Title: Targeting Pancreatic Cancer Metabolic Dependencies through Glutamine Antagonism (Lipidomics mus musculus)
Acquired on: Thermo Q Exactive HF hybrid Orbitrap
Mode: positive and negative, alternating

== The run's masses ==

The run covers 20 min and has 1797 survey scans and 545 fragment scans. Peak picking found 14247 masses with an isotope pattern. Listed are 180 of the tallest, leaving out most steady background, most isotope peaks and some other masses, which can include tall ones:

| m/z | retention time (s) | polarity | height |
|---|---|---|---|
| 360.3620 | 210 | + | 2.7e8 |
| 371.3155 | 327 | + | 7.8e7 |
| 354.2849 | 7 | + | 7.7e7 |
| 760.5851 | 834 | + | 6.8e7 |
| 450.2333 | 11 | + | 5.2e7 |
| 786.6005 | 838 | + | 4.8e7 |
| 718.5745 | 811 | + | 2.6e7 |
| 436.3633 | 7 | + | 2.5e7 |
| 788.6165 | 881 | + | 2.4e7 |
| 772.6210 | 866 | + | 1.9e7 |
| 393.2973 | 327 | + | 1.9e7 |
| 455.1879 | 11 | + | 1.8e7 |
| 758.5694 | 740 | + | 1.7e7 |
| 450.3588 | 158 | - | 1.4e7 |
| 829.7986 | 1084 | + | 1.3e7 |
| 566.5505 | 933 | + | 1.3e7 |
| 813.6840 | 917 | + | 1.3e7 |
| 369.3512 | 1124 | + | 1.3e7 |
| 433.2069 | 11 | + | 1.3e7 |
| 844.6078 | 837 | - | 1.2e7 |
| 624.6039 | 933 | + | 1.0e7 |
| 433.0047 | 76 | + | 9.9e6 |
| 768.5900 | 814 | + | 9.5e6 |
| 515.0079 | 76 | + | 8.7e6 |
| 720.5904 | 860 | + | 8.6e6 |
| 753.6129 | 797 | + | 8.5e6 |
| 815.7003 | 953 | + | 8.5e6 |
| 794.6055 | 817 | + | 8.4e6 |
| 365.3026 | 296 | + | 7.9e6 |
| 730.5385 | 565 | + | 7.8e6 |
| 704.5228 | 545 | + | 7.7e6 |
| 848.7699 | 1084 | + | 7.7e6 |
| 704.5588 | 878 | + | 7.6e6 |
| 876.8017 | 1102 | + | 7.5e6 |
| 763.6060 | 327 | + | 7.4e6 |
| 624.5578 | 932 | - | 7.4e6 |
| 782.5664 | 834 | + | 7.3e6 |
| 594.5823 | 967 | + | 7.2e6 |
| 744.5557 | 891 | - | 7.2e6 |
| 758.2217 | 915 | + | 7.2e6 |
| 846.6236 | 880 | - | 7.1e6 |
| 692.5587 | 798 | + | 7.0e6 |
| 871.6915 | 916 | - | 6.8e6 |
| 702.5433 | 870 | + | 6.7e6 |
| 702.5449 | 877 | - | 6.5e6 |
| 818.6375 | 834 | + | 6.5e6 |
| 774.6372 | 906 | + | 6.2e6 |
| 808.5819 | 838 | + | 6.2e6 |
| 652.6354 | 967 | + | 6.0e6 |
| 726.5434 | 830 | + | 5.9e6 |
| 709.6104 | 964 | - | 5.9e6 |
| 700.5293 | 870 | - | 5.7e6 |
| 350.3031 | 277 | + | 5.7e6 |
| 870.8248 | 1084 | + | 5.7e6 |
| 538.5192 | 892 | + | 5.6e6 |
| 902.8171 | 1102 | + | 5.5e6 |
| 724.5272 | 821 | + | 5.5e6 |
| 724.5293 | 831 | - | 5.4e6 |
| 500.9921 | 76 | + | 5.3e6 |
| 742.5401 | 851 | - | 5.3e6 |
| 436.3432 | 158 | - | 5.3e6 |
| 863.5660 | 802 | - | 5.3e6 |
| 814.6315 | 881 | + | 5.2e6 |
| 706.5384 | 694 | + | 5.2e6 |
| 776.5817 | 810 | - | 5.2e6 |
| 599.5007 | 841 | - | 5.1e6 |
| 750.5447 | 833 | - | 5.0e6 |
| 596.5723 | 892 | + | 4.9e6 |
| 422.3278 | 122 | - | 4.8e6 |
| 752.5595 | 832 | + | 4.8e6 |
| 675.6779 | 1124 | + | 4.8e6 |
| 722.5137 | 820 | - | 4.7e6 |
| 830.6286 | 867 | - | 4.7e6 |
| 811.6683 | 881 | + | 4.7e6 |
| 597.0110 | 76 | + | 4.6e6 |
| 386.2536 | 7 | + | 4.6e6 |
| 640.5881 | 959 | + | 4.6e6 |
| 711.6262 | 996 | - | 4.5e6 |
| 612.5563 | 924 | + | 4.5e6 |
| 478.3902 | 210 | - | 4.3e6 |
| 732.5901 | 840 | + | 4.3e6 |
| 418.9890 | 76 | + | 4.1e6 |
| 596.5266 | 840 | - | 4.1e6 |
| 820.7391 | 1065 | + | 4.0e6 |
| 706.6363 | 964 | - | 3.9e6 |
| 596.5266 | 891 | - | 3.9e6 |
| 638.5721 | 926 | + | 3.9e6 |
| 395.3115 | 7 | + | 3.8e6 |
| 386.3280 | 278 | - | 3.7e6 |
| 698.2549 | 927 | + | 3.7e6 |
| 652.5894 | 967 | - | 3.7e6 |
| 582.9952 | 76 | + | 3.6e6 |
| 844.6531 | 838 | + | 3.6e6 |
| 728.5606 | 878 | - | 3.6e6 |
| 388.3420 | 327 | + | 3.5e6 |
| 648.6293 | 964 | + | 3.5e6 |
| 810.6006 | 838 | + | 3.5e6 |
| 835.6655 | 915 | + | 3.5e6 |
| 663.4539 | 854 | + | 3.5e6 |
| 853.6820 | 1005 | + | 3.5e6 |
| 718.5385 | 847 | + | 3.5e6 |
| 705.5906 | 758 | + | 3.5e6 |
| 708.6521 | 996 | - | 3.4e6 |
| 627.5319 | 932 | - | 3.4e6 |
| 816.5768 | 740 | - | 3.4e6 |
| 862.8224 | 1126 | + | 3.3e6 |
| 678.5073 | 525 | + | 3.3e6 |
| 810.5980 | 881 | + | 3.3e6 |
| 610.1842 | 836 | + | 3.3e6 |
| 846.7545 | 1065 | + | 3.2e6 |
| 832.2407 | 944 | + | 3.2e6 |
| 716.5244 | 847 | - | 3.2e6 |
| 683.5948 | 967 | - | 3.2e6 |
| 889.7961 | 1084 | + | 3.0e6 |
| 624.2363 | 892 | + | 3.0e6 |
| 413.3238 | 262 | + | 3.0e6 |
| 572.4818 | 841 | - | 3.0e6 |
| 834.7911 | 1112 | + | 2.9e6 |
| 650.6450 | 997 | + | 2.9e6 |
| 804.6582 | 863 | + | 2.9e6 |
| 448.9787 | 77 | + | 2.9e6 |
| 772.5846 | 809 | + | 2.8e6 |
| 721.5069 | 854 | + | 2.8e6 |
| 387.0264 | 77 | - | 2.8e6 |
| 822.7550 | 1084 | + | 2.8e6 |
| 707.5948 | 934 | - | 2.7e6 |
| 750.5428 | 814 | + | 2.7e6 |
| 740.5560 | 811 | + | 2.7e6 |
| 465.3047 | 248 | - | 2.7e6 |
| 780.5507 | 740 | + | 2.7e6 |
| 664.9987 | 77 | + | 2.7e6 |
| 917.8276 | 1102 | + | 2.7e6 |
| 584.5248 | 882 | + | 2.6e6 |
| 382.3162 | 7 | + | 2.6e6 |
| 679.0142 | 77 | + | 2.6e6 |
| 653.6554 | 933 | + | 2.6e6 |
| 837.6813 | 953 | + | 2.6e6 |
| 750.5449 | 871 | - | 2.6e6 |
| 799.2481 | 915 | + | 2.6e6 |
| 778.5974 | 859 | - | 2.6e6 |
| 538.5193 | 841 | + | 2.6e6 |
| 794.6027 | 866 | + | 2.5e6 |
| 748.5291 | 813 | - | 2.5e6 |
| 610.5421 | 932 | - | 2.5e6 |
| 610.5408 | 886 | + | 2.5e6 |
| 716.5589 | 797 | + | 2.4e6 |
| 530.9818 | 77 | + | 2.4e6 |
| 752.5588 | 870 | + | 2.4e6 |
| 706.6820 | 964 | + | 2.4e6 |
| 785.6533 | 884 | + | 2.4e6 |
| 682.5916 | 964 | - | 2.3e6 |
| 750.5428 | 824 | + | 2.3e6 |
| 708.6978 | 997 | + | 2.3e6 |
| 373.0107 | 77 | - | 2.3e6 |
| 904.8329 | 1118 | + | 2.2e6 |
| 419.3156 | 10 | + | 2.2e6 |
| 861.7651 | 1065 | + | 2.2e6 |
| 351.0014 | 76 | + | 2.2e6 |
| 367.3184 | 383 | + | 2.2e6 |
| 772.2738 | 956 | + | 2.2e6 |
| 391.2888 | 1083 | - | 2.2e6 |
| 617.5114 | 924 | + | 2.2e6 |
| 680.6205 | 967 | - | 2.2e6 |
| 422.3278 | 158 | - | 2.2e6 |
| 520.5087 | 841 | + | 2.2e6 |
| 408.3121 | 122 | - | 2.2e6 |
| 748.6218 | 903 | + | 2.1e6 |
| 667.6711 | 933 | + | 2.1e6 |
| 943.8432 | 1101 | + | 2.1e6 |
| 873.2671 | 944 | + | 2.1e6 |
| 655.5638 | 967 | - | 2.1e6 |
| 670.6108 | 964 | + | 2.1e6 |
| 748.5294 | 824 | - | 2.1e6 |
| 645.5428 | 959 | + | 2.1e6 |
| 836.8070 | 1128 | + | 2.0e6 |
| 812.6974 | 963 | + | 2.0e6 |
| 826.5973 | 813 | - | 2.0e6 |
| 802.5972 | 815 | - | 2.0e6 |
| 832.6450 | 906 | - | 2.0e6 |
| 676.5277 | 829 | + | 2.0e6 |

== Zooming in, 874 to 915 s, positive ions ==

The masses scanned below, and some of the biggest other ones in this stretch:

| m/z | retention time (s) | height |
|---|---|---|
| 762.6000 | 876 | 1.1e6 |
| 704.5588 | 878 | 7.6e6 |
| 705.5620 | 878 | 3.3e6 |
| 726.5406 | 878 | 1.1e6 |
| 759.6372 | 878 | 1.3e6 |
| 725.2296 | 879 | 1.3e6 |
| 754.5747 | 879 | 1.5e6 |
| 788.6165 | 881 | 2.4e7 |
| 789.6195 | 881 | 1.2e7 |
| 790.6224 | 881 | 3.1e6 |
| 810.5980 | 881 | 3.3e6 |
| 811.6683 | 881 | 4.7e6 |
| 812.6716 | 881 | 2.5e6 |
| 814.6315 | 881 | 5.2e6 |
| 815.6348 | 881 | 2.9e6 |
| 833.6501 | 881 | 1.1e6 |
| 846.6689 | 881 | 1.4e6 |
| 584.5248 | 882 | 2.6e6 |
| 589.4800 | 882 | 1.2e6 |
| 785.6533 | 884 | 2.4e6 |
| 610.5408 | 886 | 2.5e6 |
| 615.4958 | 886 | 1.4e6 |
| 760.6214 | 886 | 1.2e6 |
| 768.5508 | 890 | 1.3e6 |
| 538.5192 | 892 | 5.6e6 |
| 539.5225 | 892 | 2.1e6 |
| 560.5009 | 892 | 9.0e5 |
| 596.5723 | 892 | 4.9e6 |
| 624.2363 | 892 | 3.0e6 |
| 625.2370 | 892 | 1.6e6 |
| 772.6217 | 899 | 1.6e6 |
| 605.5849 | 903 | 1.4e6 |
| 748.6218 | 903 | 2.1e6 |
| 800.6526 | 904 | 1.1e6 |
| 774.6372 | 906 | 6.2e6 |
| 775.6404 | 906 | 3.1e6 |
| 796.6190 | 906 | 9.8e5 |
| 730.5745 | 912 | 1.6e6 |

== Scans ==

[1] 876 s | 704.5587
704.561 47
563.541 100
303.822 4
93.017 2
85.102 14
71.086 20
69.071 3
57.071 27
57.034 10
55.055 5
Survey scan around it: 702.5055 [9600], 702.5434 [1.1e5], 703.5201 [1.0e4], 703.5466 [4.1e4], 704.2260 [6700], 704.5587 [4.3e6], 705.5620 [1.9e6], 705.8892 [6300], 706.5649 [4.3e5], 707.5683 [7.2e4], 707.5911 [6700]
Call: Ion formula C39H79NO7P+; adduct and structure open.

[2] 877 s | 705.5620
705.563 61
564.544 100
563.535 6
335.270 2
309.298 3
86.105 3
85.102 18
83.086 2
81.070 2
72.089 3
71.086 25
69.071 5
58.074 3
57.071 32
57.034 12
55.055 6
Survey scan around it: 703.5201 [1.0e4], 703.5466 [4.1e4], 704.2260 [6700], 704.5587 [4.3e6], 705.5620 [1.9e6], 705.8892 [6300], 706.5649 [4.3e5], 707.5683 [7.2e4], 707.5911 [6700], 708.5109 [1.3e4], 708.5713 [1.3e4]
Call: Ion formula C39H79NO7P+; adduct and structure open. Confidence 0.95. Class: Glycerophospholipids. What was isolated is the M+1 isotope of that ion.

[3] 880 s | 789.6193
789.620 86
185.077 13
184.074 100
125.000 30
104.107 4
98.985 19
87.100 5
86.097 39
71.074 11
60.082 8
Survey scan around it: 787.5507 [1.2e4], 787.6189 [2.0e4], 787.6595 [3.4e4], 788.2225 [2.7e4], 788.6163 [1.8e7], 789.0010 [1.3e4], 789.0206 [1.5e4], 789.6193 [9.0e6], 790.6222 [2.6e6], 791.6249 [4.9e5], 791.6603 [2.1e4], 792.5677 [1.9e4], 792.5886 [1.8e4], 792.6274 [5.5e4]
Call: [M+H]+ of PC 36:1, C44H86NO8P. What was isolated is the M+1 isotope of that ion. Confidence 0.90.

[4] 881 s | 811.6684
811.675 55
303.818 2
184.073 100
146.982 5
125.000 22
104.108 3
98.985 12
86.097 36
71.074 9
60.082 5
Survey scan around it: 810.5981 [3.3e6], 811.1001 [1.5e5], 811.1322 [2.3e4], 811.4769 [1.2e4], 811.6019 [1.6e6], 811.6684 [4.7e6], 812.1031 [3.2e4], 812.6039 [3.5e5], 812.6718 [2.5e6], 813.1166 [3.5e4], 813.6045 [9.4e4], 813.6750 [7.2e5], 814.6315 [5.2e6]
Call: Likely the lipid SM 42:3;O2 (C47H91N2O6P, [M+H]+). Confidence 0.78.
Fragment ions:
  811.675: precursor
  184.073: C5H15NO4P+
  125.000: C2H6O4P+
  98.985: H4O4P+
  86.097: C5H12N+
  60.082: C3H10N+

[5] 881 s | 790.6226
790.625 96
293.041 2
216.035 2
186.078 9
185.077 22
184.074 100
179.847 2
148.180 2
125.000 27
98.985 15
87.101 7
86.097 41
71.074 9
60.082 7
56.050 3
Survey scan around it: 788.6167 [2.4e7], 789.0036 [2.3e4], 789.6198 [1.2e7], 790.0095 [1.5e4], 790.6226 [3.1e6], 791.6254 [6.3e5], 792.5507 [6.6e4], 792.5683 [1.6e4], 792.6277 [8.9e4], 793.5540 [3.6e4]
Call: A weak lead: PC 36:1, C44H86NO8P, [M+H]+. What was isolated is the M+2 isotope of that ion. Confidence 0.51.

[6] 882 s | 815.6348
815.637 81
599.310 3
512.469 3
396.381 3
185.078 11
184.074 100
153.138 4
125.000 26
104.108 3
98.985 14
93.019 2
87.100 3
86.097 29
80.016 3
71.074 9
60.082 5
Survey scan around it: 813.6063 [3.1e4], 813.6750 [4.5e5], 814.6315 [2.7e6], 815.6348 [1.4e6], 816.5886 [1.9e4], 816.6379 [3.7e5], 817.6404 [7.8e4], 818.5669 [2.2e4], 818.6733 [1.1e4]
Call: [M+H]+ of PC 38:2, C46H88NO8P. What was isolated is the M+1 isotope of that ion. Confidence 0.92.

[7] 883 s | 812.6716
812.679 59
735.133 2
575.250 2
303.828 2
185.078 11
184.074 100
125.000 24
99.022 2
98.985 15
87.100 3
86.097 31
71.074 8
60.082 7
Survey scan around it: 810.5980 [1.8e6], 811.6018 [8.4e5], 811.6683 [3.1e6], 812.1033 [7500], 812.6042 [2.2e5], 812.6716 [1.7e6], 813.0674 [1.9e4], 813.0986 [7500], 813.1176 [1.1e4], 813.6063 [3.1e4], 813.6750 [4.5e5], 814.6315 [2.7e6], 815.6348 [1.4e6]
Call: Likely the lipid SM 42:3;O2 (C47H91N2O6P, [M+H]+). What was isolated is the M+1 isotope of that ion. Confidence 0.72.

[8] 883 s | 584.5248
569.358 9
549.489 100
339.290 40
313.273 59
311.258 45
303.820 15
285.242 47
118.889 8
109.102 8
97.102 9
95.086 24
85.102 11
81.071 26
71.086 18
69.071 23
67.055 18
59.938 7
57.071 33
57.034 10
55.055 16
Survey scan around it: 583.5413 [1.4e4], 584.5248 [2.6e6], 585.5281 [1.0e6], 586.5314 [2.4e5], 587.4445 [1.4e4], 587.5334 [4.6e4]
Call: Ion formula C35H70NO5+; adduct and structure open.

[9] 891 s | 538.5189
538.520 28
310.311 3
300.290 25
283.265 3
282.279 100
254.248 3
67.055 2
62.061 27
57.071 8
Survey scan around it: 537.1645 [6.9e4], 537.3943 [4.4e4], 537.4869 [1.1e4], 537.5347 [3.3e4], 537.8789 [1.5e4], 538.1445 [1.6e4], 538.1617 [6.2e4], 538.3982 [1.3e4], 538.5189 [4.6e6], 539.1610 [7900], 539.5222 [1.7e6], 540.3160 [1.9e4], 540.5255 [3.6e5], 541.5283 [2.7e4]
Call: Fragments with one fitting formula: 62.061 C2H8NO+, 57.071 C4H9+.

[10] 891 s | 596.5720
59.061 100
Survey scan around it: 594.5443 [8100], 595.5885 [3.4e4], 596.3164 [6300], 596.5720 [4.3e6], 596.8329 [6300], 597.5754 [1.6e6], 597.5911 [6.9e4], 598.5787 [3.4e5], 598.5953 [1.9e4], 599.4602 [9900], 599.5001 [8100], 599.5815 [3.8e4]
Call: Formula candidates: C36H74N3O3+ 0.17. Fragments with one fitting formula: 59.061 C2H7N2+.

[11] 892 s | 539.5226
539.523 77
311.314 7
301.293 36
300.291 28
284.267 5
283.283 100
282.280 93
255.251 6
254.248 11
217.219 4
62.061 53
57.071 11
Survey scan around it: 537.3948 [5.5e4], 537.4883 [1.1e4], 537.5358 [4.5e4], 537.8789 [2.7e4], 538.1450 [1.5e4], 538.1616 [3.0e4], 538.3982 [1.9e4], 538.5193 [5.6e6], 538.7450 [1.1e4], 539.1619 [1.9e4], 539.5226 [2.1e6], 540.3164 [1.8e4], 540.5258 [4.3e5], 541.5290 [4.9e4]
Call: Ion formula C34H68NO3+; adduct and structure open. What was isolated is the M+1 isotope of that ion.

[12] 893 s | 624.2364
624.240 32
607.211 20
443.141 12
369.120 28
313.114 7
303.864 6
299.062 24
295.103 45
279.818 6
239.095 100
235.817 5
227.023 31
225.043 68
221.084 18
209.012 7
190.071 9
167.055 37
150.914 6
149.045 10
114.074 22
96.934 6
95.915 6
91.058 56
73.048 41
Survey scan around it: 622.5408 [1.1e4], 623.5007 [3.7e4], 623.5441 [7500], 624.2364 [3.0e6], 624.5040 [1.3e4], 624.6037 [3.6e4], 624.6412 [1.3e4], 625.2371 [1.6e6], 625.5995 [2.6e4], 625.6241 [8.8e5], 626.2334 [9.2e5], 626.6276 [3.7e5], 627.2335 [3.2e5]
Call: Likely siloxane background ion. Confidence 0.95.

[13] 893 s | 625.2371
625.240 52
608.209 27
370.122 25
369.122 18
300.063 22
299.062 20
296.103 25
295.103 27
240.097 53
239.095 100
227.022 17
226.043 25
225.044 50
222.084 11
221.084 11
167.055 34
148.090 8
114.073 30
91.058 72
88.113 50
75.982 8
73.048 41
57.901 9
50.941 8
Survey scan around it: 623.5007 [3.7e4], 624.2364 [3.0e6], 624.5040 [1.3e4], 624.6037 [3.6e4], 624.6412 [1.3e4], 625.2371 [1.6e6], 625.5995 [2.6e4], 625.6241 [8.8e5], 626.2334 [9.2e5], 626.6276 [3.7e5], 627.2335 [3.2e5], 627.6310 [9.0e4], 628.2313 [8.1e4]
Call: Likely siloxane background ion. Confidence 0.95.

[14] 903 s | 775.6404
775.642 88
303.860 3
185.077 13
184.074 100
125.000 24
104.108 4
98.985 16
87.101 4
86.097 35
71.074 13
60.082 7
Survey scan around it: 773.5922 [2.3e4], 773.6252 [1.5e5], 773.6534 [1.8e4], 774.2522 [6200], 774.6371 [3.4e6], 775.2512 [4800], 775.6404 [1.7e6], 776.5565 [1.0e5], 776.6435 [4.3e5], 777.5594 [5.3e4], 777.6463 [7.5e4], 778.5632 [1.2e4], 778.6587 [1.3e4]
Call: [M+H]+ of PC O-36:1, C44H88NO7P. What was isolated is the M+1 isotope of that ion. Confidence 0.92.

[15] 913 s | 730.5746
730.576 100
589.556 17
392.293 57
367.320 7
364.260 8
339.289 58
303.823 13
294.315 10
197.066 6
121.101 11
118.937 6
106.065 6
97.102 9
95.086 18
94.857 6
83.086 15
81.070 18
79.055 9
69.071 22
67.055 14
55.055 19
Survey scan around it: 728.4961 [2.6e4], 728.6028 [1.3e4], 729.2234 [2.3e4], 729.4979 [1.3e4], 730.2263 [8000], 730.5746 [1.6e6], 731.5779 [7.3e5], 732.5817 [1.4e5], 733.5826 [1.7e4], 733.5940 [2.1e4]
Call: Tentative composition C41H81NO7P+. This spectrum alone may not be enough to confirm it.

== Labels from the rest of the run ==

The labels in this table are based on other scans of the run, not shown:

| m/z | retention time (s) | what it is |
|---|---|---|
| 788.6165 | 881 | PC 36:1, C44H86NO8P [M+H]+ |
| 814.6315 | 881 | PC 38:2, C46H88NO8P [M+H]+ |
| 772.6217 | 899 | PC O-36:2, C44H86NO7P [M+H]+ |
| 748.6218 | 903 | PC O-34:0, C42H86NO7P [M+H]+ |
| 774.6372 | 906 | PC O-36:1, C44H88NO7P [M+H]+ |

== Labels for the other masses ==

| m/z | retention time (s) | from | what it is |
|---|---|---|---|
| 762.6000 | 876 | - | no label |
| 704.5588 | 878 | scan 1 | probably C39H79NO7P+ |
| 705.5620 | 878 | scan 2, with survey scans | probably an isotope peak of 704.5588 |
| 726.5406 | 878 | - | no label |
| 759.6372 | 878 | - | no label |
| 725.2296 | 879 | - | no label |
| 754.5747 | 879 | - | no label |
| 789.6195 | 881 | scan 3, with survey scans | probably an isotope peak of 788.6165 |
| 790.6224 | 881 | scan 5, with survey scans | probably an isotope peak of 788.6165 |
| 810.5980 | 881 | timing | probably [M+Na]+ of the molecule that gives 788.6165 (PC 36:1) |
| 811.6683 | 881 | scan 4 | likely SM 42:3;O2, C47H91N2O6P [M+H]+ |
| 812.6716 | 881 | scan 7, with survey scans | probably an isotope peak of 811.6683 |
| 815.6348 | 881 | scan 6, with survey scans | probably an isotope peak of 814.6315 |
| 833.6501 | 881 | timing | probably [M+Na]+ of the molecule that gives 811.6683 (likely SM 42:3;O2) |
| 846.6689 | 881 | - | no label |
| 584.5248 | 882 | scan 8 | probably C35H70NO5+ |
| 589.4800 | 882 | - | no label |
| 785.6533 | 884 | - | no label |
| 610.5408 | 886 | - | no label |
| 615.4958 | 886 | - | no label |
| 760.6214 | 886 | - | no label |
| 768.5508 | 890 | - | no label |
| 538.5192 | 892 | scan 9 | no label |
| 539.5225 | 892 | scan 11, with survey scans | probably an isotope peak of 538.5192 |
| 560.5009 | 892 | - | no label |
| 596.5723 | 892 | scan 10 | no label |
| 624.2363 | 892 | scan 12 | probably a siloxane background ion |
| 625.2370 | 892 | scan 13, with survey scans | probably an isotope peak of 624.2363 |
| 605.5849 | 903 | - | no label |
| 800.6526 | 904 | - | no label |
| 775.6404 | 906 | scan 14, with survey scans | probably an isotope peak of 774.6372 |
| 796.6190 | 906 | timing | probably [M+Na]+ of the molecule that gives 774.6372 (PC O-36:1) |
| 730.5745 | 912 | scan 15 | tentatively C41H81NO7P+ |

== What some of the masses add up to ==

- At 881 s, 2 masses probably come from one molecule, likely SM 42:3;O2 (C47H91N2O6P): 811.6683 [M+H]+ and 833.6501 [M+Na]+.
- At 881 s, 2 masses probably come from one molecule, PC 36:1 (C44H86NO8P): 788.6165 [M+H]+ and 810.5980 [M+Na]+.
- At 906 s, 2 masses probably come from one molecule, PC O-36:1 (C44H88NO7P): 774.6372 [M+H]+ and 796.6190 [M+Na]+.